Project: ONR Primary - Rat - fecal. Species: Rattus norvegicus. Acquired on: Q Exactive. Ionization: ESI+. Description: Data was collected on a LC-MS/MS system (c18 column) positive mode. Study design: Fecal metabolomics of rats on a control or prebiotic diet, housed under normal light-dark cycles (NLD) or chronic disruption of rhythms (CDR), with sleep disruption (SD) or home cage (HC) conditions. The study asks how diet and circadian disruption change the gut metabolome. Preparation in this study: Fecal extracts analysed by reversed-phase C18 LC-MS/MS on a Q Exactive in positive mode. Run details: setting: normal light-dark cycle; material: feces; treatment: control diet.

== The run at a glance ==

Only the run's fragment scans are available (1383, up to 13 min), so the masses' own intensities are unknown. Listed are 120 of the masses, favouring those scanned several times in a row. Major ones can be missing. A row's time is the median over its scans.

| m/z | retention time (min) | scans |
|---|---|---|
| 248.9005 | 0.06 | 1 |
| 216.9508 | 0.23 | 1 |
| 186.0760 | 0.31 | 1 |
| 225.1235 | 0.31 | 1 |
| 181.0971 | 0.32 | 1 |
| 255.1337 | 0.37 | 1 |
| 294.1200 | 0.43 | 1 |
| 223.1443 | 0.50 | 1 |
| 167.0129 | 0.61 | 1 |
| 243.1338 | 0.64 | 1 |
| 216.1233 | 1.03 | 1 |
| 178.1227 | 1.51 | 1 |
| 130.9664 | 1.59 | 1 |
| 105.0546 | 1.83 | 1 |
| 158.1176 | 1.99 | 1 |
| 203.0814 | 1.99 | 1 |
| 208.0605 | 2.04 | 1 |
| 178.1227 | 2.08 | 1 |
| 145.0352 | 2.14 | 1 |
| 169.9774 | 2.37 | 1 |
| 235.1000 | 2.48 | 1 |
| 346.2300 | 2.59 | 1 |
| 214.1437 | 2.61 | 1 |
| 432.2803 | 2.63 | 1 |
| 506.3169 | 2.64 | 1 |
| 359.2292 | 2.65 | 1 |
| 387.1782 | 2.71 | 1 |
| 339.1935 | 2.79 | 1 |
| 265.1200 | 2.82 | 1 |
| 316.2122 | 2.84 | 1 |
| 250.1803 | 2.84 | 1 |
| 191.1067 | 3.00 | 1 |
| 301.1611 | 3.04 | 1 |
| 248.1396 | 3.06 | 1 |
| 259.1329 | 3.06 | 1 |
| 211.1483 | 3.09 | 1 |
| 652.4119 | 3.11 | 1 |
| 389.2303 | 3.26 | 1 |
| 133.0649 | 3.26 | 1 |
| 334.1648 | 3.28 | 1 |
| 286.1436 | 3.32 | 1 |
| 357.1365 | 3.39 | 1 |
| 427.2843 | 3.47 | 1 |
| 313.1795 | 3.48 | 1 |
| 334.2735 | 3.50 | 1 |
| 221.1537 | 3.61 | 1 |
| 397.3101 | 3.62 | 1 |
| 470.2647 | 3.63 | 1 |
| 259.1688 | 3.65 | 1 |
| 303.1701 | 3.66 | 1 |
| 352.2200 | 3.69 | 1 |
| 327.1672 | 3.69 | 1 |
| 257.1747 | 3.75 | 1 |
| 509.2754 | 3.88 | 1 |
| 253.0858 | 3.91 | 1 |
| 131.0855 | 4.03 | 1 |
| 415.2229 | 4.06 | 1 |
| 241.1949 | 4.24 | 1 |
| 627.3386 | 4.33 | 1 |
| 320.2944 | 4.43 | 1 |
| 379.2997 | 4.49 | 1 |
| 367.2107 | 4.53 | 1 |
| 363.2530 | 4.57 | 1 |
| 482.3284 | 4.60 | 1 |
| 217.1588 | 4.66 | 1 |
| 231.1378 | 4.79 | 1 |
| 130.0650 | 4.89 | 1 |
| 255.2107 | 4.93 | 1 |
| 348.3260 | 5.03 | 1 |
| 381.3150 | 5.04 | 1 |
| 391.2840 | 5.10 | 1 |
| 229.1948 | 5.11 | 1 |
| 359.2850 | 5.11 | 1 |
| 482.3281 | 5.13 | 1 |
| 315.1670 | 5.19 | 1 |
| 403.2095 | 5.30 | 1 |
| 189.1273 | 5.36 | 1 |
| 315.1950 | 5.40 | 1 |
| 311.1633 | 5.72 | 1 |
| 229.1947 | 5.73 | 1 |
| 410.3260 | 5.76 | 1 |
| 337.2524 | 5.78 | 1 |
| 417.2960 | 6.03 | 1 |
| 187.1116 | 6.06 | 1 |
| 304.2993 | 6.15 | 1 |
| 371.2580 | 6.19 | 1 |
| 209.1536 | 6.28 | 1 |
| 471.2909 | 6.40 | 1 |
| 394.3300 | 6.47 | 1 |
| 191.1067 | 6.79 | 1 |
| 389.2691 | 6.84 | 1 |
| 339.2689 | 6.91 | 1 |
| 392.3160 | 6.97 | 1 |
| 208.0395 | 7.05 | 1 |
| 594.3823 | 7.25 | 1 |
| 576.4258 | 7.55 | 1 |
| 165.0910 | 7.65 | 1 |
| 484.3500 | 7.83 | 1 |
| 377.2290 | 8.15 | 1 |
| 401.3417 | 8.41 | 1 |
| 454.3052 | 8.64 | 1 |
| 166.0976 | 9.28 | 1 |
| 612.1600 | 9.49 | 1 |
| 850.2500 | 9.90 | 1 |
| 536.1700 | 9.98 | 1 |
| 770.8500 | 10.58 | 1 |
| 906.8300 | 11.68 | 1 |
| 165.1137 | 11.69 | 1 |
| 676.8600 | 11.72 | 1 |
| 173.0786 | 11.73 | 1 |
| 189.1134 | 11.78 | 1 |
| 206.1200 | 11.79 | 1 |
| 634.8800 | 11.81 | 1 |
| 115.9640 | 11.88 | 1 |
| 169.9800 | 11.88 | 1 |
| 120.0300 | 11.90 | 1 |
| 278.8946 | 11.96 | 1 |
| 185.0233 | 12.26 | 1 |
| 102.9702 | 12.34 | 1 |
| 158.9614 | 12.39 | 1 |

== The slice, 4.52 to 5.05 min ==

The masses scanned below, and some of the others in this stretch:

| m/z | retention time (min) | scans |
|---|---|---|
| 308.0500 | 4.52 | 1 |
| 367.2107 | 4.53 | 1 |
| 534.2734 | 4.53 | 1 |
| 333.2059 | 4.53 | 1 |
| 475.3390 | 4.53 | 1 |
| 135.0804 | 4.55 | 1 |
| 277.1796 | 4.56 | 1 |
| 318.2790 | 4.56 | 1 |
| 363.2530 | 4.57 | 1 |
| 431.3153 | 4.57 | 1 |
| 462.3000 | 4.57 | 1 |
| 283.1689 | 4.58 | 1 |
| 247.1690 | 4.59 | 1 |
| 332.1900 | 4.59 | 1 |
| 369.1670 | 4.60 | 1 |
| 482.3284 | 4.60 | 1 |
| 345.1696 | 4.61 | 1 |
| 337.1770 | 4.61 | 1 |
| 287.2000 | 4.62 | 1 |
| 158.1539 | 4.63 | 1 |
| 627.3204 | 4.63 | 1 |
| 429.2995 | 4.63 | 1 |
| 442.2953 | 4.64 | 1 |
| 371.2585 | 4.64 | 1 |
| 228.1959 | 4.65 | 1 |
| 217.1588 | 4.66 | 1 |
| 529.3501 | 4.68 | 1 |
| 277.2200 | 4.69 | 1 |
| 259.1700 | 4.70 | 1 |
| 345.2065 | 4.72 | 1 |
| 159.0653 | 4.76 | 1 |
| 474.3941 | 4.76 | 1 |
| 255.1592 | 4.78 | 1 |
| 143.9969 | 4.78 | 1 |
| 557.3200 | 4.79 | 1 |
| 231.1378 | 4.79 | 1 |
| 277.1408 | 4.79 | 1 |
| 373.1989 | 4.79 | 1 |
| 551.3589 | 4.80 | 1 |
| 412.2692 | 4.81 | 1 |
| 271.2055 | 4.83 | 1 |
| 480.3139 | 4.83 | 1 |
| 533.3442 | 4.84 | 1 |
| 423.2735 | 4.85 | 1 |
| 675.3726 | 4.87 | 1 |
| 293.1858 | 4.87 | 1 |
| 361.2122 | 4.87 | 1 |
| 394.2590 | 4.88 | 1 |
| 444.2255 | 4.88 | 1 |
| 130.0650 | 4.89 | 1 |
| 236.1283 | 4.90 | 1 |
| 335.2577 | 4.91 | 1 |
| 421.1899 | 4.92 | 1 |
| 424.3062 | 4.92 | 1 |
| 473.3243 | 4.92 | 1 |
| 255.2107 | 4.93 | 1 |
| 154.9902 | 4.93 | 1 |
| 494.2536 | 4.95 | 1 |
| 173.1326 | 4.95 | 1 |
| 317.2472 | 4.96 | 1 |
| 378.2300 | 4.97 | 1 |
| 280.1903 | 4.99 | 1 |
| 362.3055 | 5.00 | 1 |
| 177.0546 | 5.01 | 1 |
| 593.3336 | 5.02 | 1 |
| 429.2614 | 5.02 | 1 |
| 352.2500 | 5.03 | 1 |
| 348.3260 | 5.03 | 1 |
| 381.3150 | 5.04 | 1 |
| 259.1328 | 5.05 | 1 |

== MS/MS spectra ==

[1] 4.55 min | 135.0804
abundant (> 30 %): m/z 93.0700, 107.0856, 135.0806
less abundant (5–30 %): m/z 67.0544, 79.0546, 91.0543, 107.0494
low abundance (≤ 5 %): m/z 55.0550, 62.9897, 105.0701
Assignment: The ion is C9H11O+. May be an in-source fragment.
Peak assignments: 55.0550 C4H7+ (loss of C5H4O); 67.0544 C5H7+ (loss of C4H4O); 79.0546 C6H7+ (loss of C3H4O); 91.0543 C7H7+ (loss of C2H4O); 93.0700 C7H9+ (loss of C2H2O); 105.0701 C8H9+ (loss of CH2O); 107.0494 C7H7O+ (loss of C2H4); 107.0856 C8H11+ (loss of CO); 135.0806 precursor

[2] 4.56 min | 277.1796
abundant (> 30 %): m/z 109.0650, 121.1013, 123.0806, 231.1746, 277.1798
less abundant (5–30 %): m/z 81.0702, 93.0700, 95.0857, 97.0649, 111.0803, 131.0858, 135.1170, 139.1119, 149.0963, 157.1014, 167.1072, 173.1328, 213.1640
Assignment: The ion is C17H25O3+.
Peak assignments: 81.0702 C6H9+; 93.0700 C7H9+; 95.0857 C7H11+; 97.0649 C6H9O+; 109.0650 C7H9O+; 111.0803 C7H11O+; 121.1013 C9H13+; 123.0806 C8H11O+; 131.0858 C10H11+; 135.1170 C10H15+; 139.1119 C9H15O+; 149.0963 C10H13O+; 157.1014 C12H13+; 167.1072 C10H15O2+; 173.1328 C13H17+; 213.1640 C16H21+ (loss of CH2O2 + H2O); 231.1746 C16H23O+ (loss of CH2O2); 277.1798 precursor

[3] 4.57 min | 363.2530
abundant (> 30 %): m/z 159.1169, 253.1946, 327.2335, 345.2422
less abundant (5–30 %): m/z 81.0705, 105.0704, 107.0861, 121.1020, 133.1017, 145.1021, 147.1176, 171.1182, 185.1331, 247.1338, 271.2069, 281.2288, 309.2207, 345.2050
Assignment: C22H35O4+; most likely C22H34O4 as [M+H]+. No structure assigned. Class: Steroids and steroid derivatives.
Possible structures (probability): 0.12 Dinorhyocholic acid, CC(C(=O)O)C1CCC2C3C(O)C(O)C4CC(O)CCC4(C)C3CCC12C as [M+H-H2O]+; 0.09 CC1C(=O)OC2CC3C4CCC5CC(O)C(O)CC5(C)C4CCC3(C)C21 as [M+H]+; 0.08 CC(C(=O)O)C1CCC2C3CCC4CC(O)CCC4(C)C3C(=O)CC12C as [M+H]+; 0.07 Dinoravicholic acid, CC(C(=O)O)C1C(O)CC2C3C(O)CC4CC(O)CCC4(C)C3CCC21C as [M+H-H2O]+; 0.64 other
Peak assignments: 81.0705 C6H9+; 105.0704 C8H9+; 107.0861 C8H11+; 121.1020 C9H13+; 133.1017 C10H13+; 145.1021 C11H13+; 147.1176 C11H15+; 159.1169 C12H15+; 185.1331 C14H17+; 247.1338 C15H19O3+; 253.1946 C19H25+; 271.2069 C19H27O+ (loss of C3H8O3); 309.2207 C22H29O+ (loss of 3 H2O); 327.2335 C22H31O2+ (loss of 2 H2O); 345.2422 C22H33O3+ (loss of H2O)

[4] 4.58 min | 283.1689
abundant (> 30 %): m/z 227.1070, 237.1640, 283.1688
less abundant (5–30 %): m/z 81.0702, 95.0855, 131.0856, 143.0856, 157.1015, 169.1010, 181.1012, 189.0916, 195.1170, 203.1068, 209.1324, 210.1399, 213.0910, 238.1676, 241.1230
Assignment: The ion is C19H23O2+.
Peak assignments: 81.0702 C6H9+; 95.0855 C7H11+; 131.0856 C10H11+; 143.0856 C11H11+; 157.1015 C12H13+; 169.1010 C13H13+; 181.1012 C14H13+; 189.0916 C12H13O2+ (loss of C7H10); 195.1170 C15H15+ (loss of C4H8O2); 203.1068 C13H15O2+ (loss of C6H8); 209.1324 C16H17+ (loss of C3H6O2); 213.0910 C14H13O2+ (loss of C5H10); 227.1070 C15H15O2+ (loss of C4H8); 237.1640 C18H21+ (loss of CH2O2); 241.1230 C16H17O2+ (loss of C3H6); 283.1688 precursor

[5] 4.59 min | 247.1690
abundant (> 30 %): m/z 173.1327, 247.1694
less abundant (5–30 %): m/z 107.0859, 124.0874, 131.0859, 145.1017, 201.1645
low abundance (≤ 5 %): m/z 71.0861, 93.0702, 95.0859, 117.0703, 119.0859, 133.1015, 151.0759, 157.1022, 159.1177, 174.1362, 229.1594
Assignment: The ion is C16H23O2+.
Peak assignments: 95.0859 C7H11+; 107.0859 C8H11+; 131.0859 C10H11+; 145.1017 C11H13+; 173.1327 C13H17+ (loss of C3H6O2); 201.1645 C15H21+ (loss of CH2O2); 229.1594 C16H21O+ (loss of H2O); 247.1694 precursor

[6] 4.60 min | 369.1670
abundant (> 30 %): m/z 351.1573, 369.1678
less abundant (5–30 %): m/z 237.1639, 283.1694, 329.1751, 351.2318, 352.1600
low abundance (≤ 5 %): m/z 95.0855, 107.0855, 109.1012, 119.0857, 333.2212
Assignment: C20H26NaO5+; most likely C20H26O5 as [M+Na]+. No structure assigned.
Peak assignments: 237.1639 C18H21+; 283.1694 C19H23O2+ (loss of CH3NaO3); 329.1751 C20H25O4+ (loss of HNaO); 351.1573 C20H24NaO4+ (loss of H2O); 369.1678 precursor

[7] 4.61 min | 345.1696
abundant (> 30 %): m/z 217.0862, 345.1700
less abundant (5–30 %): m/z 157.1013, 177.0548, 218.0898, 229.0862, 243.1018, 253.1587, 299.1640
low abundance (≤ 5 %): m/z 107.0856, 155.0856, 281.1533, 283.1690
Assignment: The ion is C20H25O5+. Class: Prenol lipids.
Peak assignments: 157.1013 C12H13+; 177.0548 C10H9O3+; 217.0862 C13H13O3+; 229.0862 C14H13O3+; 243.1018 C15H15O3+; 253.1587 C18H21O+ (loss of C2H4O4); 299.1640 C19H23O3+ (loss of CH2O2); 345.1700 precursor

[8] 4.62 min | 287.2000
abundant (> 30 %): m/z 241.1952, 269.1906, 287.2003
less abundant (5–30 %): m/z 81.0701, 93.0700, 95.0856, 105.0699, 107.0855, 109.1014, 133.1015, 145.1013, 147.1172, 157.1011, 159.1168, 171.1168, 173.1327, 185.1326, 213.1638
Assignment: The ion is C19H27O2+.
Peak assignments: 81.0701 C6H9+; 93.0700 C7H9+; 95.0856 C7H11+; 105.0699 C8H9+; 107.0855 C8H11+; 109.1014 C8H13+; 133.1015 C10H13+; 145.1013 C11H13+; 147.1172 C11H15+; 157.1011 C12H13+; 159.1168 C12H15+; 171.1168 C13H15+; 173.1327 C13H17+; 185.1326 C14H17+; 213.1638 C16H21+ (loss of C3H6O2); 241.1952 C18H25+ (loss of CH2O2); 269.1906 C19H25O+ (loss of H2O); 287.2003 precursor

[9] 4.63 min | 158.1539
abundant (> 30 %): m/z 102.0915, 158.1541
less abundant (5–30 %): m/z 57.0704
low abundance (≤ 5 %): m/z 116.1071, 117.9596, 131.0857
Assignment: C9H20NO+; most likely C9H19NO as [M+H]+. No structure assigned.
Peak assignments: 57.0704 C4H9+; 102.0915 C5H12NO+ (loss of C4H8); 158.1541 precursor

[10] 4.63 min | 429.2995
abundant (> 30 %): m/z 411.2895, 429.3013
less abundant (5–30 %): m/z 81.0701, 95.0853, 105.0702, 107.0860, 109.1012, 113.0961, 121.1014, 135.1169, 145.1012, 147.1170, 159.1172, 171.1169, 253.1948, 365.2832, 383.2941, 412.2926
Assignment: The ion is C27H41O4+.
Peak assignments: 81.0701 C6H9+; 95.0853 C7H11+; 105.0702 C8H9+; 107.0860 C8H11+; 109.1012 C8H13+; 113.0961 C7H13O+; 121.1014 C9H13+; 135.1169 C10H15+; 145.1012 C11H13+; 147.1170 C11H15+; 159.1172 C12H15+; 171.1169 C13H15+; 253.1948 C19H25+; 365.2832 C26H37O+ (loss of CH2O2 + H2O); 383.2941 C26H39O2+ (loss of CH2O2); 411.2895 C27H39O3+ (loss of H2O); 429.3013 precursor

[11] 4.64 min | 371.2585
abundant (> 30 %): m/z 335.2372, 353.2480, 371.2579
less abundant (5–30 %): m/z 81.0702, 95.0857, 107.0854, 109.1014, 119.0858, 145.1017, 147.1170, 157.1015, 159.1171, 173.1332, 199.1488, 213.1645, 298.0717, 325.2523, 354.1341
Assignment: The ion is C24H35O3+. Class: Steroids and steroid derivatives.
Peak assignments: 81.0702 C6H9+; 95.0857 C7H11+; 107.0854 C8H11+; 109.1014 C8H13+; 119.0858 C9H11+; 145.1017 C11H13+; 147.1170 C11H15+; 157.1015 C12H13+; 159.1171 C12H15+; 173.1332 C13H17+; 199.1488 C15H19+; 213.1645 C16H21+; 325.2523 C23H33O+ (loss of CH2O2); 335.2372 C24H31O+ (loss of 2 H2O); 353.2480 C24H33O2+ (loss of H2O); 371.2579 precursor

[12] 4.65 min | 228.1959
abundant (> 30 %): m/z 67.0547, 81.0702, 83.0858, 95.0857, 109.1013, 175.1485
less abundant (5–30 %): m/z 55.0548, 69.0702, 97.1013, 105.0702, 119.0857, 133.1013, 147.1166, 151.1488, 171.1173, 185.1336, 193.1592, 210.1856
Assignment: The ion is C13H26NO2+. Class: Fatty Acyls.
Peak assignments: 55.0548 C4H7+; 67.0547 C5H7+; 69.0702 C5H9+; 81.0702 C6H9+; 83.0858 C6H11+; 95.0857 C7H11+; 97.1013 C7H13+; 105.0702 C8H9+; 109.1013 C8H13+; 119.0857 C9H11+; 133.1013 C10H13+; 147.1166 C11H15+; 151.1488 C11H19+ (loss of C2H7NO2); 175.1485 C13H19+ (loss of 2 H2O + NH3); 193.1592 C13H21O+ (loss of H2O + NH3); 210.1856 C13H24NO+ (loss of H2O)

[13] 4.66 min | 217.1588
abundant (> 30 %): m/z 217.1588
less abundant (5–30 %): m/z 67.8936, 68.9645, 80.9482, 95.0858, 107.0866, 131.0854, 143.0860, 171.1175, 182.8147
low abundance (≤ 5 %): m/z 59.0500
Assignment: The ion is C15H21O+.
Possible structures for C15H20O [M+H]+ (probability): 0.12 8-propan-2-yl-1,2,3,5,6,7-hexahydro-s-indacen-1-ol, CC(C)c1c2c(cc3c1C(O)CC3)CCC2; 0.05 5-methyl-2-(4-prop-1-en-2-ylphenyl)oxane, C=C(C)c1ccc(C2CCC(C)CO2)cc1; 0.83 other
Peak assignments: 59.0500 C3H7O+; 95.0858 C7H11+; 107.0866 C8H11+; 131.0854 C10H11+ (loss of C5H10O); 143.0860 C11H11+ (loss of C4H10O); 171.1175 C13H15+ (loss of C2H6O); 217.1588 precursor

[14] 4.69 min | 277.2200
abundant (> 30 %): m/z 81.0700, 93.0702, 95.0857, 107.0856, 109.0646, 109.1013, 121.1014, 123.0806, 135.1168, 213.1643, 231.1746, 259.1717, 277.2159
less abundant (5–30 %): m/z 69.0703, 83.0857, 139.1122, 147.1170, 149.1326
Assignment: By mass alone: 69.0703 C5H9+. No confident formula. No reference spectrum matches.

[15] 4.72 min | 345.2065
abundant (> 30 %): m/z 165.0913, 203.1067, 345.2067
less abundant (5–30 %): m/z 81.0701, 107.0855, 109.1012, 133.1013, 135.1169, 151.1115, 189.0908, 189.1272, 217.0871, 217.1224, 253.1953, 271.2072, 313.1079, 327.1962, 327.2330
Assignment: The ion is C21H29O4+.
Peak assignments: 81.0701 C6H9+; 107.0855 C8H11+; 109.1012 C8H13+; 133.1013 C10H13+; 135.1169 C10H15+; 151.1115 C10H15O+; 165.0913 C10H13O2+; 189.0908 C12H13O2+; 189.1272 C13H17O+; 203.1067 C13H15O2+; 217.0871 C13H13O3+; 217.1224 C14H17O2+; 253.1953 C19H25+ (loss of C2H4O4); 327.1962 C21H27O3+ (loss of H2O); 345.2067 precursor

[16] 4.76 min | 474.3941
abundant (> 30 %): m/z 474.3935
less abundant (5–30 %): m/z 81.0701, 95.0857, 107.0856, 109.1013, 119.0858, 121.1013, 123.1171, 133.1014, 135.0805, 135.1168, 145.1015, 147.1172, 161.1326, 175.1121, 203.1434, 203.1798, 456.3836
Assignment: The ion is C30H52NO3+.
Peak assignments: 81.0701 C6H9+; 95.0857 C7H11+; 107.0856 C8H11+; 109.1013 C8H13+; 119.0858 C9H11+; 121.1013 C9H13+; 123.1171 C9H15+; 133.1014 C10H13+; 135.0805 C9H11O+; 135.1168 C10H15+; 145.1015 C11H13+; 147.1172 C11H15+; 161.1326 C12H17+; 175.1121 C12H15O+; 203.1434 C14H19O+; 203.1798 C15H23+; 456.3836 C30H50NO2+ (loss of H2O); 474.3935 precursor

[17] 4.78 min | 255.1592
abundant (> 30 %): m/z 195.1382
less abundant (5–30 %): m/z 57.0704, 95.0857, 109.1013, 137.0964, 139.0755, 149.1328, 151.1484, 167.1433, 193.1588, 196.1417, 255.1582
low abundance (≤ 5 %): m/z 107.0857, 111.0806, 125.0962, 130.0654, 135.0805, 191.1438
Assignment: The ion is C14H23O4+.
Peak assignments: 57.0704 C4H9+; 95.0857 C7H11+; 109.1013 C8H13+; 125.0962 C8H13O+; 137.0964 C9H13O+; 139.0755 C8H11O2+; 149.1328 C11H17+; 151.1484 C11H19+; 167.1433 C11H19O+ (loss of C3H4O3); 191.1438 C13H19O+ (loss of CH2O2 + H2O); 193.1588 C13H21O+ (loss of CH2O3); 195.1382 C12H19O2+ (loss of C2H4O2); 255.1582 precursor

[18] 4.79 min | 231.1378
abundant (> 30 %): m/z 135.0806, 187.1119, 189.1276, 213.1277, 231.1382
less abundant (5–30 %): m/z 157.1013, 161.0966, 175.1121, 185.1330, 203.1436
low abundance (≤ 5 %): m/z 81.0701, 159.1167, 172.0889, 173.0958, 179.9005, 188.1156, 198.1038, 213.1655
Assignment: The ion is C15H19O2+.
Peak assignments: 135.0806 C9H11O+ (loss of C6H8O); 157.1013 C12H13+ (loss of C3H6O2); 161.0966 C11H13O+ (loss of C4H6O); 175.1121 C12H15O+ (loss of C3H4O); 185.1330 C14H17+ (loss of CH2O2); 187.1119 C13H15O+ (loss of C2H4O); 189.1276 C13H17O+ (loss of C2H2O); 203.1436 C14H19O+ (loss of CO); 213.1277 C15H17O+ (loss of H2O); 231.1382 precursor

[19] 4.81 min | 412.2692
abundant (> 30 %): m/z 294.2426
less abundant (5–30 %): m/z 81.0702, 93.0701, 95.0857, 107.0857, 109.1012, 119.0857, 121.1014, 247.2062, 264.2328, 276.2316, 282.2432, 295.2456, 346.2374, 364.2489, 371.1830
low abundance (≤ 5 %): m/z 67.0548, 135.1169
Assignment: The ion is C22H38NO6+.
Peak assignments: 67.0548 C5H7+; 81.0702 C6H9+; 93.0701 C7H9+; 95.0857 C7H11+; 107.0857 C8H11+; 109.1012 C8H13+; 119.0857 C9H11+; 121.1014 C9H13+; 247.2062 C17H27O+; 264.2328 C17H30NO+; 276.2316 C18H30NO+; 282.2432 C17H32NO2+; 294.2426 C18H32NO2+; 346.2374 C21H32NO3+; 364.2489 C21H34NO4+ (loss of CH4O2)

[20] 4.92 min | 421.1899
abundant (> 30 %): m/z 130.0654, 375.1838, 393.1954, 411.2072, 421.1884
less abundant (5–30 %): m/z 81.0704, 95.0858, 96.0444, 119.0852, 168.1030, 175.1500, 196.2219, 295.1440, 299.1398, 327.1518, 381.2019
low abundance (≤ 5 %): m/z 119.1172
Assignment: Neutral losses: CO to 393.1954, CH2O2 to 375.1838. By mass alone: 130.0654 C9H8N+, 119.0852 C9H11+, 96.0444 C5H6NO+, 95.0858 C7H11+, 81.0704 C6H9+. Commonly read as 130.0654 (indole methylene), though other structures fit. Ranked ion formulas (unconfirmed): C21H30N2O5P+ 0.09. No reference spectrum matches.

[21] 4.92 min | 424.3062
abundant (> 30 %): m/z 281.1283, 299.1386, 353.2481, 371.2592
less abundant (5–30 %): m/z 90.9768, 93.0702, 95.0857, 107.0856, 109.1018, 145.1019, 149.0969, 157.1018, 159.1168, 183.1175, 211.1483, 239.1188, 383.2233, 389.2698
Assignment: The ion is C24H42NO5+.
Peak assignments: 93.0702 C7H9+; 95.0857 C7H11+; 107.0856 C8H11+; 109.1018 C8H13+; 145.1019 C11H13+; 149.0969 C10H13O+; 157.1018 C12H13+; 159.1168 C12H15+; 183.1175 C14H15+; 211.1483 C16H19+; 353.2481 C24H33O2+; 371.2592 C24H35O3+ (loss of 2 H2O + NH3); 389.2698 C24H37O4+ (loss of H2O + NH3)

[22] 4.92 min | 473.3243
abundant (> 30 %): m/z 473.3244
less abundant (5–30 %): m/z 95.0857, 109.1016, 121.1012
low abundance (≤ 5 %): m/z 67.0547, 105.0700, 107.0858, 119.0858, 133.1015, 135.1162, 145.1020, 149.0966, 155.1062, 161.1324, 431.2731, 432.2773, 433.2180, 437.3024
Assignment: C29H45O5+; most likely C29H44O5 as [M+H]+. No structure assigned. A better scan would help confirm this.
Peak assignments: 67.0547 C5H7+; 95.0857 C7H11+; 105.0700 C8H9+; 107.0858 C8H11+; 109.1016 C8H13+; 119.0858 C9H11+; 121.1012 C9H13+; 133.1015 C10H13+; 135.1162 C10H15+; 145.1020 C11H13+; 149.0966 C10H13O+; 155.1062 C9H15O2+; 161.1324 C12H17+; 473.3244 precursor

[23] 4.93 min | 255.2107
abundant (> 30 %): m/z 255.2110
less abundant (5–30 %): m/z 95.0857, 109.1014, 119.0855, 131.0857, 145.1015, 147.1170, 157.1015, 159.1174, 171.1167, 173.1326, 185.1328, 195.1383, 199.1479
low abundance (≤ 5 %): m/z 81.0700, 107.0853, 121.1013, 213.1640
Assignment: The ion is C19H27+.
Peak assignments: 81.0700 C6H9+; 95.0857 C7H11+; 107.0853 C8H11+; 109.1014 C8H13+; 119.0855 C9H11+; 121.1013 C9H13+; 131.0857 C10H11+; 145.1015 C11H13+; 147.1170 C11H15+; 157.1015 C12H13+ (loss of C7H14); 159.1174 C12H15+ (loss of C7H12); 171.1167 C13H15+ (loss of C6H12); 173.1326 C13H17+ (loss of C6H10); 185.1328 C14H17+ (loss of C5H10); 199.1479 C15H19+ (loss of C4H8); 213.1640 C16H21+ (loss of C3H6); 255.2110 precursor

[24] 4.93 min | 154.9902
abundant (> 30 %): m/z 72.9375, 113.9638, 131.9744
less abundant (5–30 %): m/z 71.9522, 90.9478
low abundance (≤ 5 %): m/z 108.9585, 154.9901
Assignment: Likely inorganic or metal-containing ion.

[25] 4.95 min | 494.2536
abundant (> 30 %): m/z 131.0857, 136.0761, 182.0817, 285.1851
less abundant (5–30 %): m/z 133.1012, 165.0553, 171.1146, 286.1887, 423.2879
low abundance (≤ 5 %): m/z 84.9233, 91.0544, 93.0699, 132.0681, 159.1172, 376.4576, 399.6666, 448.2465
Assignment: C29H36NO6+; most likely C29H35NO6 as [M+H]+. No structure assigned.
Peak assignments: 91.0544 C7H7+; 93.0699 C7H9+; 131.0857 C10H11+; 133.1012 C10H13+; 136.0761 C8H10NO+; 159.1172 C12H15+; 165.0553 C9H9O3+; 182.0817 C9H12NO3+; 285.1851 C19H25O2+

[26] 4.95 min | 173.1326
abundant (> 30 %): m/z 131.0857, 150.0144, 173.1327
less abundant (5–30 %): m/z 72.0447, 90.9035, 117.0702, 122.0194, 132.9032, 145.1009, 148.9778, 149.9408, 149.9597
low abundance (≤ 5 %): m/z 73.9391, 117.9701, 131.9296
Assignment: The ion is C13H17+. May be an in-source fragment.

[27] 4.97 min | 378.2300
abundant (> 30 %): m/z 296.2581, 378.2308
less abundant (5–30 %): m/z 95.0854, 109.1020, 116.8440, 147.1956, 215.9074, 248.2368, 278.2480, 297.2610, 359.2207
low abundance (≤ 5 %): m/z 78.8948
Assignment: Ranked ion formulas (unconfirmed): C18H36NO5S+ 0.63. Top candidate: [M+H]+ of C18H35NO5S. Under C18H36NO5S+: assigned ions: 296.2581 C18H34NO2+, 278.2480 C18H32NO+, 248.2368 C17H30N+, 109.1020 C8H13+, 95.0854 C7H11+. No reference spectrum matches.

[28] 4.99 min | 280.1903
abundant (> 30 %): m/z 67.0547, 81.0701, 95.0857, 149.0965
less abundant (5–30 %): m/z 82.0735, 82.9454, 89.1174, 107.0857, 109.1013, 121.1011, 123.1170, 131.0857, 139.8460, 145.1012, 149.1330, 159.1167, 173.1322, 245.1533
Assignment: C16H26NO3+; most likely C16H22O3 as [M+NH4]+. No structure assigned.
Peak assignments: 67.0547 C5H7+; 81.0701 C6H9+; 95.0857 C7H11+; 107.0857 C8H11+; 109.1013 C8H13+; 121.1011 C9H13+; 123.1170 C9H15+; 131.0857 C10H11+; 145.1012 C11H13+; 149.0965 C10H13O+; 149.1330 C11H17+; 159.1167 C12H15+; 173.1322 C13H17+; 245.1533 C16H21O2+ (loss of H2O + NH3)

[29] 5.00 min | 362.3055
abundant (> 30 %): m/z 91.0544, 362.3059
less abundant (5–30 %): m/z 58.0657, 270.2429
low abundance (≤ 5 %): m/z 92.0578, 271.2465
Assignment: Likely C[N+](C)(CCCCCCCCCCCCCC(=O)O)Cc1ccccc1 or a close isomer (C23H40NO2, [M]+). Class: Benzene and substituted derivatives.
Peak assignments: 58.0657 C3H8N+; 91.0544 C7H7+; 270.2429 C16H32NO2+ (loss of C7H8); 362.3059 precursor

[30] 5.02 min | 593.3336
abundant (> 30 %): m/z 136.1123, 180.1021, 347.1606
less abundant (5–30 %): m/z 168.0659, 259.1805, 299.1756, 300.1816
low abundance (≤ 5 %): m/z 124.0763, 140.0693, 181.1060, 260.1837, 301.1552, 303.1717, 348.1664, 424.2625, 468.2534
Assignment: [M+H]+ of C33H44N4O6; best candidate, uncertain: Urobilinogen, CCC1=C(C)C(Cc2[nH]c(Cc3[nH]c(CC4NC(=O)C(C)=C4CC)c(C)c3CCC(=O)O)c(CCC(=O)O)c2C)NC1=O. Class: Tetrapyrroles and derivatives.
Possible structures for C33H44N4O6 [M+H]+ (probability): 0.61 Urobilinogen, CCC1=C(C)C(Cc2[nH]c(Cc3[nH]c(CC4NC(=O)C(C)=C4CC)c(C)c3CCC(=O)O)c(CCC(=O)O)c2C)NC1=O; 0.08 CCC1=C(C)C(Cc2[nH]c(Cc3[nH]c(CC4NC(=O)C(CC)=C4C)c(C)c3CCC(=O)O)c(CCC(=O)O)c2C)NC1=O; 0.31 other
Peak assignments: 136.1123 C9H14N+; 168.0659 C8H10NO3+; 180.1021 C10H14NO2+; 259.1805 C16H23N2O+; 299.1756 C18H23N2O2+; 347.1606 C18H23N2O5+

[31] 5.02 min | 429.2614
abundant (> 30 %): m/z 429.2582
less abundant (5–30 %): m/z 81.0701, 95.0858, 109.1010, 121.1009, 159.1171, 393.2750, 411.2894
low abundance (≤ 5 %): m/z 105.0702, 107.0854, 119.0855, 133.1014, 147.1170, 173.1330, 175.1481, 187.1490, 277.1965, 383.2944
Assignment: By mass alone: 173.1330 C13H17+, 159.1171 C12H15+, 147.1170 C11H15+, 133.1014 C10H13+, 121.1009 C9H13+, 119.0855 C9H11+, 109.1010 C8H13+, 107.0854 C8H11+, 105.0702 C8H9+, 95.0858 C7H11+, 81.0701 C6H9+. No confident formula. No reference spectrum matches.

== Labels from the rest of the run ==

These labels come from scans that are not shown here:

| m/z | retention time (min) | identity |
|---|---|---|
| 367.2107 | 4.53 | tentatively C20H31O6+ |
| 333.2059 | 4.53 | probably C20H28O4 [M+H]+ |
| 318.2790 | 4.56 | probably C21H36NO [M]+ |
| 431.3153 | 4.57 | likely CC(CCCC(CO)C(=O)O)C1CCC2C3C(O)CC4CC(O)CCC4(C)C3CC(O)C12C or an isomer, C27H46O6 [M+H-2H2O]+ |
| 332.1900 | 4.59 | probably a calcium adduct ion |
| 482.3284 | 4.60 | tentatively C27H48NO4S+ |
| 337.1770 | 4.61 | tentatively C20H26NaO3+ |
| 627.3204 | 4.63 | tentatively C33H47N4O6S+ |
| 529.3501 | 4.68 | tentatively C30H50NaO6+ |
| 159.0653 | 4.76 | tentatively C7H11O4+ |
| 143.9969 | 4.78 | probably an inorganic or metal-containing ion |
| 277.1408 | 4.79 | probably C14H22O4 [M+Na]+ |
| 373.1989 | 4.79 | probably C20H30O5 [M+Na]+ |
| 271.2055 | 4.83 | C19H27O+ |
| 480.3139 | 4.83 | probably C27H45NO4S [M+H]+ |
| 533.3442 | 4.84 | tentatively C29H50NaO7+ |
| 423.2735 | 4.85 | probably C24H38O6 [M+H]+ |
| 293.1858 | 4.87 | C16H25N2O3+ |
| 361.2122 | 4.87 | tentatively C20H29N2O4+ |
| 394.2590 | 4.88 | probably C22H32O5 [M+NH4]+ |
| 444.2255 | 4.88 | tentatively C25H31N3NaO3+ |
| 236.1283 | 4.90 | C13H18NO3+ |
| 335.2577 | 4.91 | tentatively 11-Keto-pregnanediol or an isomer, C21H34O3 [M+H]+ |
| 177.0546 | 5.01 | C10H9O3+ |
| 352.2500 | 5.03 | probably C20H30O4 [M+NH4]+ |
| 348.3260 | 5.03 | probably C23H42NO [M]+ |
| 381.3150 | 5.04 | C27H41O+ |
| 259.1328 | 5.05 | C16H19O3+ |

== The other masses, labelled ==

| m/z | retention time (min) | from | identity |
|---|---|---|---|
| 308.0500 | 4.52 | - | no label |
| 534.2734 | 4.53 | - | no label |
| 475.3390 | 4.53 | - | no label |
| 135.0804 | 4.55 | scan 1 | C9H11O+ |
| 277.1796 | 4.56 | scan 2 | C17H25O3+ |
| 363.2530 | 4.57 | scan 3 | probably C22H34O4 [M+H]+ |
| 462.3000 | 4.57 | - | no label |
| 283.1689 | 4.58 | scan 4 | C19H23O2+ |
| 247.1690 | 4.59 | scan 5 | C16H23O2+ |
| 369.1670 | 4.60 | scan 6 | probably C20H26O5 [M+Na]+ |
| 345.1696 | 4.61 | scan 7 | C20H25O5+ |
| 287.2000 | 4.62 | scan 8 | C19H27O2+ |
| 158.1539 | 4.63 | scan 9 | probably C9H19NO [M+H]+ |
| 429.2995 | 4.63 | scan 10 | C27H41O4+ |
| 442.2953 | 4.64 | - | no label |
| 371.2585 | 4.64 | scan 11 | C24H35O3+ |
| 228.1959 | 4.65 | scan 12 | C13H26NO2+ |
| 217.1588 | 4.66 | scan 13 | C15H21O+ |
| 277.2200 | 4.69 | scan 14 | no label |
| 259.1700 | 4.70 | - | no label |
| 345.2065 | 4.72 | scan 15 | C21H29O4+ |
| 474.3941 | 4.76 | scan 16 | C30H52NO3+ |
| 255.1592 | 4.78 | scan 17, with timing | probably [M+H]+ of the molecule that gives 277.1408 (C14H22O4) |
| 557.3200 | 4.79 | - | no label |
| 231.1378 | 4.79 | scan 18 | C15H19O2+ |
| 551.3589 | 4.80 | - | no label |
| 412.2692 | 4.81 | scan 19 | C22H38NO6+ |
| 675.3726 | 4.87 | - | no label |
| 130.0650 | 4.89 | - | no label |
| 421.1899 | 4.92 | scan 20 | no label |
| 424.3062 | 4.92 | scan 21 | C24H42NO5+ |
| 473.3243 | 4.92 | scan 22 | probably C29H44O5 [M+H]+ |
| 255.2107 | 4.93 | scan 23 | C19H27+ |
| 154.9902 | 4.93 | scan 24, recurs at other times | probably an inorganic or metal-containing ion (perhaps background, or a peak's tail) |
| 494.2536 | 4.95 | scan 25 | probably C29H35NO6 [M+H]+ |
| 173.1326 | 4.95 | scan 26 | probably C13H17+ |
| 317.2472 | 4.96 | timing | probably [M+H-H2O]+ of the molecule that gives 335.2577 (tentatively 11-Keto-pregnanediol or an isomer) |
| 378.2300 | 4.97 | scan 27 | no label |
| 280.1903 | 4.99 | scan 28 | probably C16H22O3 [M+NH4]+ |
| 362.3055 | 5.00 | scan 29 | likely C[N+](C)(CCCCCCCCCCCCCC(=O)O)Cc1ccccc1 or an isomer, C23H40NO2 [M]+ |
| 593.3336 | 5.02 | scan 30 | tentatively Urobilinogen, C33H44N4O6 [M+H]+ |
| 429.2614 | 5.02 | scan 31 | no label |

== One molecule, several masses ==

- At 4.79 min, 2 masses probably come from one molecule, C14H22O4: 277.1408 [M+Na]+ and 255.1592 [M+H]+.
- At 4.91 min, 2 masses probably come from one molecule, tentatively 11-Keto-pregnanediol or an isomer (C21H34O3): 335.2577 [M+H]+ and 317.2472 [M+H-H2O]+.